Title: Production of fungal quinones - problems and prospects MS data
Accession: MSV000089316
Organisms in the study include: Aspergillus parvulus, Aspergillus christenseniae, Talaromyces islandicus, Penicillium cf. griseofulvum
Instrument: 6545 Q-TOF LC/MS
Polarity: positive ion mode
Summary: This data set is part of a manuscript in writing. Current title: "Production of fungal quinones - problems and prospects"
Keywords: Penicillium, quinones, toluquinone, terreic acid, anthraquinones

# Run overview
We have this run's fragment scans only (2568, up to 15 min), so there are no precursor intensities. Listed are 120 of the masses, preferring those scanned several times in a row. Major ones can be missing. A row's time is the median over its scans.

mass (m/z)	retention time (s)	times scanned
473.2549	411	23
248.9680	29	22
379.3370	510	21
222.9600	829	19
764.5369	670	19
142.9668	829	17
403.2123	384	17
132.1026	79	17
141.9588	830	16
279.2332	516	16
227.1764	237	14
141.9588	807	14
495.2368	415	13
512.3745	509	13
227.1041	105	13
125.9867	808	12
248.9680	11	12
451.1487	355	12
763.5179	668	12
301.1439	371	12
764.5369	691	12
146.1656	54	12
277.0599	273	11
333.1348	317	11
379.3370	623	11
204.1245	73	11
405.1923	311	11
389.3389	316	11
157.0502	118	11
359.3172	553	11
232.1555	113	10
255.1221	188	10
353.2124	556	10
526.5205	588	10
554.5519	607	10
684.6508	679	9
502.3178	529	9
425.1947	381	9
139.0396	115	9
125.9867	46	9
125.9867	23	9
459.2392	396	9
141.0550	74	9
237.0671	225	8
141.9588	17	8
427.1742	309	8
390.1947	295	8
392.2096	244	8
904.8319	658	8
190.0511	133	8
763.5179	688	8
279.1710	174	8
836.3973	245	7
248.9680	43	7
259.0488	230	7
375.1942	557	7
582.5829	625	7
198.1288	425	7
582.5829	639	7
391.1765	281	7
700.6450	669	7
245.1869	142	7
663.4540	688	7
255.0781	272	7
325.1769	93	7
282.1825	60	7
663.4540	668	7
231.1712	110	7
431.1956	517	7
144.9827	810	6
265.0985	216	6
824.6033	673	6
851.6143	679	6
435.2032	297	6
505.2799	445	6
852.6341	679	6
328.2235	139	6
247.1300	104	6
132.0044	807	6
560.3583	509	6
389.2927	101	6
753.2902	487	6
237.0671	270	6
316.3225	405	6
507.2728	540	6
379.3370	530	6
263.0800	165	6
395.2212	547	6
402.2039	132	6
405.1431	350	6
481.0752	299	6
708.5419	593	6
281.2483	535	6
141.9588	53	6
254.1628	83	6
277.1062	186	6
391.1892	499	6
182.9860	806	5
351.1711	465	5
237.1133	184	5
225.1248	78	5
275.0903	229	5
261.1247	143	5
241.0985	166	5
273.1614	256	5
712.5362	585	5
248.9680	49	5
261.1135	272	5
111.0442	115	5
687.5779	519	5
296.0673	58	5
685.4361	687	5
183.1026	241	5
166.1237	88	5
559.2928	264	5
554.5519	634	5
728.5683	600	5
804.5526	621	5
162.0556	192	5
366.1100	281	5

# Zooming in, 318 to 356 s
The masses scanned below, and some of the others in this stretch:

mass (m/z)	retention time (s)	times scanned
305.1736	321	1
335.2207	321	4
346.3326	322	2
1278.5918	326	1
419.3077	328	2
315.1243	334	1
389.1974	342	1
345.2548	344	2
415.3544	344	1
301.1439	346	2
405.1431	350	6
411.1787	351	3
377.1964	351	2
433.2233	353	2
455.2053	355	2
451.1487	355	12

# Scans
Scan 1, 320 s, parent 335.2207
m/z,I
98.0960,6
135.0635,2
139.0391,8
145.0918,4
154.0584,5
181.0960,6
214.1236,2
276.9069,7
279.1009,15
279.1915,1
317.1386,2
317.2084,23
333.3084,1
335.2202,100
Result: Neutral losses: H2O to 317.2084. Small ions: 139.0391 C7H7O3+, 98.0960 C6H12N+.

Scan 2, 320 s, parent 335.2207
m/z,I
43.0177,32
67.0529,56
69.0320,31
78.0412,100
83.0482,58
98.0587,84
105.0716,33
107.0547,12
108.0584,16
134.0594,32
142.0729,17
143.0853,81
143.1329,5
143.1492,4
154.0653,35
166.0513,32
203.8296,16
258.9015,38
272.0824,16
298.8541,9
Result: Small ions: 143.0853 C11H11+, 43.0177 C2H3O+.

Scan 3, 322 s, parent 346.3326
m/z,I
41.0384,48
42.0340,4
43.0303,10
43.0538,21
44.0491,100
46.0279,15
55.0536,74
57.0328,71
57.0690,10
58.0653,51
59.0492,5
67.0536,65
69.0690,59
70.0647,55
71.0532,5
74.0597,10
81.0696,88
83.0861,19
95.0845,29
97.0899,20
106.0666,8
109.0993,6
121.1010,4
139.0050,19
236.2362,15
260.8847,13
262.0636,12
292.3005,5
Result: C20H44NO3+; most likely C20H43NO3 as [M+H]+. No structure assigned.
Fragment ions:
  292.3005 = C20H38N+ (loss of 3 H2O)
  121.1010 = C9H13+
  95.0845 = C7H11+
  83.0861 = C6H11+
  81.0696 = C6H9+
  74.0597 = C3H8NO+
  70.0647 = C4H8N+
  69.0690 = C5H9+
  67.0536 = C5H7+
  59.0492 = C3H7O+
  58.0653 = C3H8N+
  57.0690 = C4H9+
  57.0328 = C3H5O+
  55.0536 = C4H7+
  46.0279 = CH4NO+
  44.0491 = C2H6N+
  43.0538 = C3H7+
  41.0384 = C3H5+

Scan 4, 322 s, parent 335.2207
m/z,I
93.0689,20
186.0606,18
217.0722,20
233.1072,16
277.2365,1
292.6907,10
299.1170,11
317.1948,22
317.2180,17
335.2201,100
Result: Best ion formula, uncertain: C18H32NaO4+. This scan alone may not settle the call.

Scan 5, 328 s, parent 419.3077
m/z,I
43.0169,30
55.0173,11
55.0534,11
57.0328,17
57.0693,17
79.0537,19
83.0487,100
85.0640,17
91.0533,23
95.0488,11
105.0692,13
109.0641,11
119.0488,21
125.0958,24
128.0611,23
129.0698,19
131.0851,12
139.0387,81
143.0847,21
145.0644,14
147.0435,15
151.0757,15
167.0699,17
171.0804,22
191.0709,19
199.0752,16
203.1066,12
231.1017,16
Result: Small ions: 143.0847 C11H11+, 131.0851 C10H11+, 129.0698 C10H9+, 105.0692 C8H9+, 79.0537 C6H7+, 57.0693 C4H9+, 57.0328 C3H5O+, 55.0534 C4H7+, 55.0173 C3H3O+, 43.0169 C2H3O+.

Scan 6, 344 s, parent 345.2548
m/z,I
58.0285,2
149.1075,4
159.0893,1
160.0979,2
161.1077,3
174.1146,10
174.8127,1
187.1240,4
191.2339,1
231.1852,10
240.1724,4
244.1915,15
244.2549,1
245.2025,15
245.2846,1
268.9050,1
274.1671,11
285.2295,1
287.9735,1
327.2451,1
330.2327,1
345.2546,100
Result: C21H33N2O2+; most likely C21H32N2O2 as [M+H]+. No structure assigned.
Fragment ions:
  345.2546 = precursor
  285.2295 = C19H29N2+ (loss of C2H4O2)
  274.1671 = C16H22N2O2+•
  244.1915 = C16H24N2+•
  240.1724 = C17H22N+
  231.1852 = C15H23N2+
  174.1146 = C11H14N2+•
  161.1077 = C10H13N2+
  160.0979 = C10H12N2+•
  149.1075 = C9H13N2+
  58.0285 = C2H4NO+

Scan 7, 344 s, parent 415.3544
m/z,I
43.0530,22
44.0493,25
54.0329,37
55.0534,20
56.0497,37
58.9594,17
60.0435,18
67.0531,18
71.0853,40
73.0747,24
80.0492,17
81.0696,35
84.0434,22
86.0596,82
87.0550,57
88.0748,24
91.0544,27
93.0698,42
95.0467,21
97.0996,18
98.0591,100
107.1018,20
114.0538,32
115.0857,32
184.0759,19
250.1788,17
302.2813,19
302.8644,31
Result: C23H47N2O4+; most likely C23H46N2O4 as [M+H]+. No structure assigned. This scan alone may not settle the call.
Fragment ions:
  115.0857 = C5H11N2O+
  114.0538 = C5H8NO2+
  98.0591 = C5H8NO+
  93.0698 = C7H9+
  91.0544 = C7H7+
  88.0748 = C4H10NO+
  87.0550 = C3H7N2O+
  86.0596 = C4H8NO+
  84.0434 = C4H6NO+
  81.0696 = C6H9+
  80.0492 = C5H6N+
  73.0747 = C3H9N2+
  71.0853 = C5H11+
  67.0531 = C5H7+
  60.0435 = C2H6NO+
  56.0497 = C3H6N+
  55.0534 = C4H7+
  54.0329 = C3H4N+
  44.0493 = C2H6N+
  43.0530 = C3H7+

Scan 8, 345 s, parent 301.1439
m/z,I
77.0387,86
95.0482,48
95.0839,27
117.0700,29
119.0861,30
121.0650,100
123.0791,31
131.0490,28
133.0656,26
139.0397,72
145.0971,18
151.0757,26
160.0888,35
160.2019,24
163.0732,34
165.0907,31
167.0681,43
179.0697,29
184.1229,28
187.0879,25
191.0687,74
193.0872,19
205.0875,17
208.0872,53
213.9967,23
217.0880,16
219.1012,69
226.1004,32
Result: Best ion formula, uncertain: C18H21O4+.
Fragment ions:
  219.1012 = C13H15O3+ (loss of C5H6O)
  208.0872 = C15H12O+•
  191.0687 = C11H11O3+
  184.1229 = C14H16+•
  179.0697 = C10H11O3+
  165.0907 = C10H13O2+
  160.0888 = C11H12O+•
  151.0757 = C9H11O2+
  133.0656 = C9H9O+
  131.0490 = C9H7O+
  123.0791 = C8H11O+
  121.0650 = C8H9O+
  119.0861 = C9H11+
  117.0700 = C9H9+
  95.0482 = C6H7O+
  77.0387 = C6H5+

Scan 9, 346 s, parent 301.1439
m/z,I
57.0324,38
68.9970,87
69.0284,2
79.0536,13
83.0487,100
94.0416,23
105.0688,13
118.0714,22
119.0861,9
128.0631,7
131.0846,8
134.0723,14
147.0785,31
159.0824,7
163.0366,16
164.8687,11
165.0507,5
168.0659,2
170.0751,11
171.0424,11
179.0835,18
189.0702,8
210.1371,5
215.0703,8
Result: Ion formula C18H21O4+; adduct and structure open. This scan alone may not settle the call.
Candidates for C18H20O4 [M+H]+, with the chance of each:
  0.11 CC=CC=CC1OC1C=CC=Cc1oc(=O)cc(OC)c1C (in silico)
  0.05 CC=CC=CC1OC1C=CC=Cc1cc(OC)c(C)c(=O)o1 (in silico)
  0.84 other
Fragment ions:
  215.0703 = C13H11O3+ (loss of C5H10O)
  189.0702 = C15H9+
  171.0424 = C11H7O2+
  134.0723 = C9H10O+•
  131.0846 = C10H11+
  119.0861 = C9H11+
  105.0688 = C8H9+
  94.0416 = C6H6O+•
  83.0487 = C5H7O+
  79.0536 = C6H7+
  68.9970 = C3HO2+
  57.0324 = C3H5O+

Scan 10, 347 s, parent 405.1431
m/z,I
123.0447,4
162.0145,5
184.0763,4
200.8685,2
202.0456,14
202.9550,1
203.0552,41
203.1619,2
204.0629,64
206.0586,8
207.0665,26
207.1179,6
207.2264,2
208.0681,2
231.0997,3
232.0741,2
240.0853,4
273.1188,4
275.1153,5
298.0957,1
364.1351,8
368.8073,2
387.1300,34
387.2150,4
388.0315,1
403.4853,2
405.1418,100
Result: C21H22N2NaO5+; most likely C21H22N2O5 as [M+Na]+. No structure assigned. Another ion of the same compound would help confirm this.
Fragment ions:
  405.1418 = precursor
  387.1300 = C21H20N2NaO4+ (loss of H2O)
  273.1188 = C13H18N2NaO3+
  207.0665 = C14H9NO+•
  206.0586 = C14H8NO+
  204.0629 = C9H11NNaO3+
  203.0552 = C9H10NNaO3+•
  202.0456 = C9H9NNaO3+
  184.0763 = C12H10NO+
  162.0145 = C6H5NNaO3+
  123.0447 = C7H7O2+

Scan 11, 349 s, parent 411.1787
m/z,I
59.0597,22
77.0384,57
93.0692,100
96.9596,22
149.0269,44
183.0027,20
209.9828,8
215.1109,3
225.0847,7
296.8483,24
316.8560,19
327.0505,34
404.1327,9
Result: Best ion formula, uncertain: C22H28NaO6+. Another ion of the same compound would help confirm this. Some main peaks are unassigned, so the spectrum may be mixed.

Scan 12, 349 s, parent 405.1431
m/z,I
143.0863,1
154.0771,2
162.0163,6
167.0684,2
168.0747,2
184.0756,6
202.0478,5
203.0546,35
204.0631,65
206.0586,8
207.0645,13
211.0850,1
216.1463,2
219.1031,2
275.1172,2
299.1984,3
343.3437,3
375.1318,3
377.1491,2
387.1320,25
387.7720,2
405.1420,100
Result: Candidate ion formulas, none certain: C21H22N2NaO5+ 0.44.

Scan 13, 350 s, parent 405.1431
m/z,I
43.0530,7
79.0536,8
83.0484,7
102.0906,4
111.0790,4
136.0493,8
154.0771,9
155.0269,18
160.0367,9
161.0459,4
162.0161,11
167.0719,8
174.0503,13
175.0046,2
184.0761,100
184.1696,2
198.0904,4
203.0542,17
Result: Candidate ion formulas, none certain: C21H20F3N2O3+ 0.11. Small ions: 79.0536 C6H7+, 43.0530 C3H7+.

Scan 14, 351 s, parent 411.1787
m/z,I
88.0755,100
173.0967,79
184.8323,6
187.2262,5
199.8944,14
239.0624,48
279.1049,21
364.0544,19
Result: Ion formula C22H28NaO6+; adduct and structure open. Another ion of the same compound would help confirm this. Some main peaks are unassigned, so the spectrum may be mixed.

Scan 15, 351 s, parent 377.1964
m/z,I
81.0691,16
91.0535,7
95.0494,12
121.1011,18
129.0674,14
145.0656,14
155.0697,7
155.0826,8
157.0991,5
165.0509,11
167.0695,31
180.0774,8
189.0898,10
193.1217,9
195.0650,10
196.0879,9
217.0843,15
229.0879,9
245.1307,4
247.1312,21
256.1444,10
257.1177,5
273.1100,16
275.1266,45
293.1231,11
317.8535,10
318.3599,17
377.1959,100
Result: C21H29O6+; most likely C21H28O6 as [M+H]+. No structure assigned. This scan alone may not settle the call.
Fragment ions:
  377.1959 = precursor
  275.1266 = C16H19O4+
  273.1100 = C16H17O4+
  257.1177 = C16H17O3+
  256.1444 = C17H20O2+•
  247.1312 = C15H19O3+
  245.1307 = C19H17+
  217.0843 = C13H13O3+
  196.0879 = C14H12O+•
  195.0650 = C10H11O4+
  193.1217 = C12H17O2+
  189.0898 = C12H13O2+
  180.0774 = C10H12O3+•
  167.0695 = C9H11O3+
  155.0697 = C8H11O3+
  121.1011 = C9H13+
  95.0494 = C6H7O+
  91.0535 = C7H7+
  81.0691 = C6H9+

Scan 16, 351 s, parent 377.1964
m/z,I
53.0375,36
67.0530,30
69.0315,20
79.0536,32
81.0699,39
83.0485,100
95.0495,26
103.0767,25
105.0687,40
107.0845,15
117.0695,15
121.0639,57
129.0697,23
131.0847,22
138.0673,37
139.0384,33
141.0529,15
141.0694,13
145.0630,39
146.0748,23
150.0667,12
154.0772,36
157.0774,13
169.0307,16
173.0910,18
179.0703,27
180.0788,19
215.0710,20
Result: C21H29O6+; most likely C21H28O6 as [M+H]+. No structure assigned.
Fragment ions:
  215.0710 = C13H11O3+
  180.0788 = C10H12O3+•
  179.0703 = C10H11O3+
  154.0772 = C12H10+•
  150.0667 = C9H10O2+•
  141.0694 = C11H9+
  139.0384 = C7H7O3+
  138.0673 = C8H10O2+•
  131.0847 = C10H11+
  129.0697 = C10H9+
  121.0639 = C8H9O+
  117.0695 = C9H9+
  107.0845 = C8H11+
  105.0687 = C8H9+
  95.0495 = C6H7O+
  83.0485 = C5H7O+
  81.0699 = C6H9+
  79.0536 = C6H7+
  67.0530 = C5H7+
  53.0375 = C4H5+

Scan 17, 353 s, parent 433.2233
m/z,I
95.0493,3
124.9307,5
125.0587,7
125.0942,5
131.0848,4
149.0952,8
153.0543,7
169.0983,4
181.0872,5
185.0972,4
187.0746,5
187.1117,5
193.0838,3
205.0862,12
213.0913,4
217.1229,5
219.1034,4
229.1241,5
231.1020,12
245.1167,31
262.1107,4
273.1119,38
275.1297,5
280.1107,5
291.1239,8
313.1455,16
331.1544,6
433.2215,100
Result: Best ion formula, uncertain: C24H33O7+.
Fragment ions:
  433.2215 = precursor
  331.1544 = C19H23O5+
  291.1239 = C16H19O5+
  273.1119 = C16H17O4+
  245.1167 = C15H17O3+
  231.1020 = C14H15O3+
  217.1229 = C14H17O2+
  213.0913 = C14H13O2+
  205.0862 = C12H13O3+
  187.1117 = C13H15O+
  187.0746 = C12H11O2+
  153.0543 = C8H9O3+
  149.0952 = C10H13O+
  131.0848 = C10H11+
  125.0587 = C7H9O2+
  95.0493 = C6H7O+

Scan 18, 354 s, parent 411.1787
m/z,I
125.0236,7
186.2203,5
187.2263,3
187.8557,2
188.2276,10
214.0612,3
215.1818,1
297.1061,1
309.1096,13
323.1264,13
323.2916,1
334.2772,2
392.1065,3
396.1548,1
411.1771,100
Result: Best ion formula, uncertain: C22H28NaO6+.
Fragment ions:
  411.1771 = precursor
  396.1548 = C21H25NaO6+•
  214.0612 = C13H10O3+•
  125.0236 = C6H5O3+

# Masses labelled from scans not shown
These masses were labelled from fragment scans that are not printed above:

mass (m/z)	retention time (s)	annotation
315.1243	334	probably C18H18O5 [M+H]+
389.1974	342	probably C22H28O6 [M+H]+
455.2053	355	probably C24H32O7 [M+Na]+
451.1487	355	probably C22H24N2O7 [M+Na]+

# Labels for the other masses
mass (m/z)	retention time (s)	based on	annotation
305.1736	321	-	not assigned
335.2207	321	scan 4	tentatively C18H32NaO4+
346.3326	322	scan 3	probably C20H43NO3 [M+H]+
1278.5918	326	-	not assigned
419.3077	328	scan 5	not assigned
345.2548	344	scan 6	probably C21H32N2O2 [M+H]+
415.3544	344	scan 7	probably C23H46N2O4 [M+H]+
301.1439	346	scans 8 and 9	tentatively C18H21O4+
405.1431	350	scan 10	probably C21H22N2O5 [M+Na]+
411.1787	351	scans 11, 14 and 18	tentatively C22H28NaO6+ (the spectrum may be mixed)
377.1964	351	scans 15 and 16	probably C21H28O6 [M+H]+
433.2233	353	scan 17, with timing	probably [M+H]+ of the molecule that gives 455.2053 (C24H32O7)

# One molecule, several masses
- At 355 s, 2 masses probably come from one molecule, C24H32O7: 455.2053 [M+Na]+ and 433.2233 [M+H]+.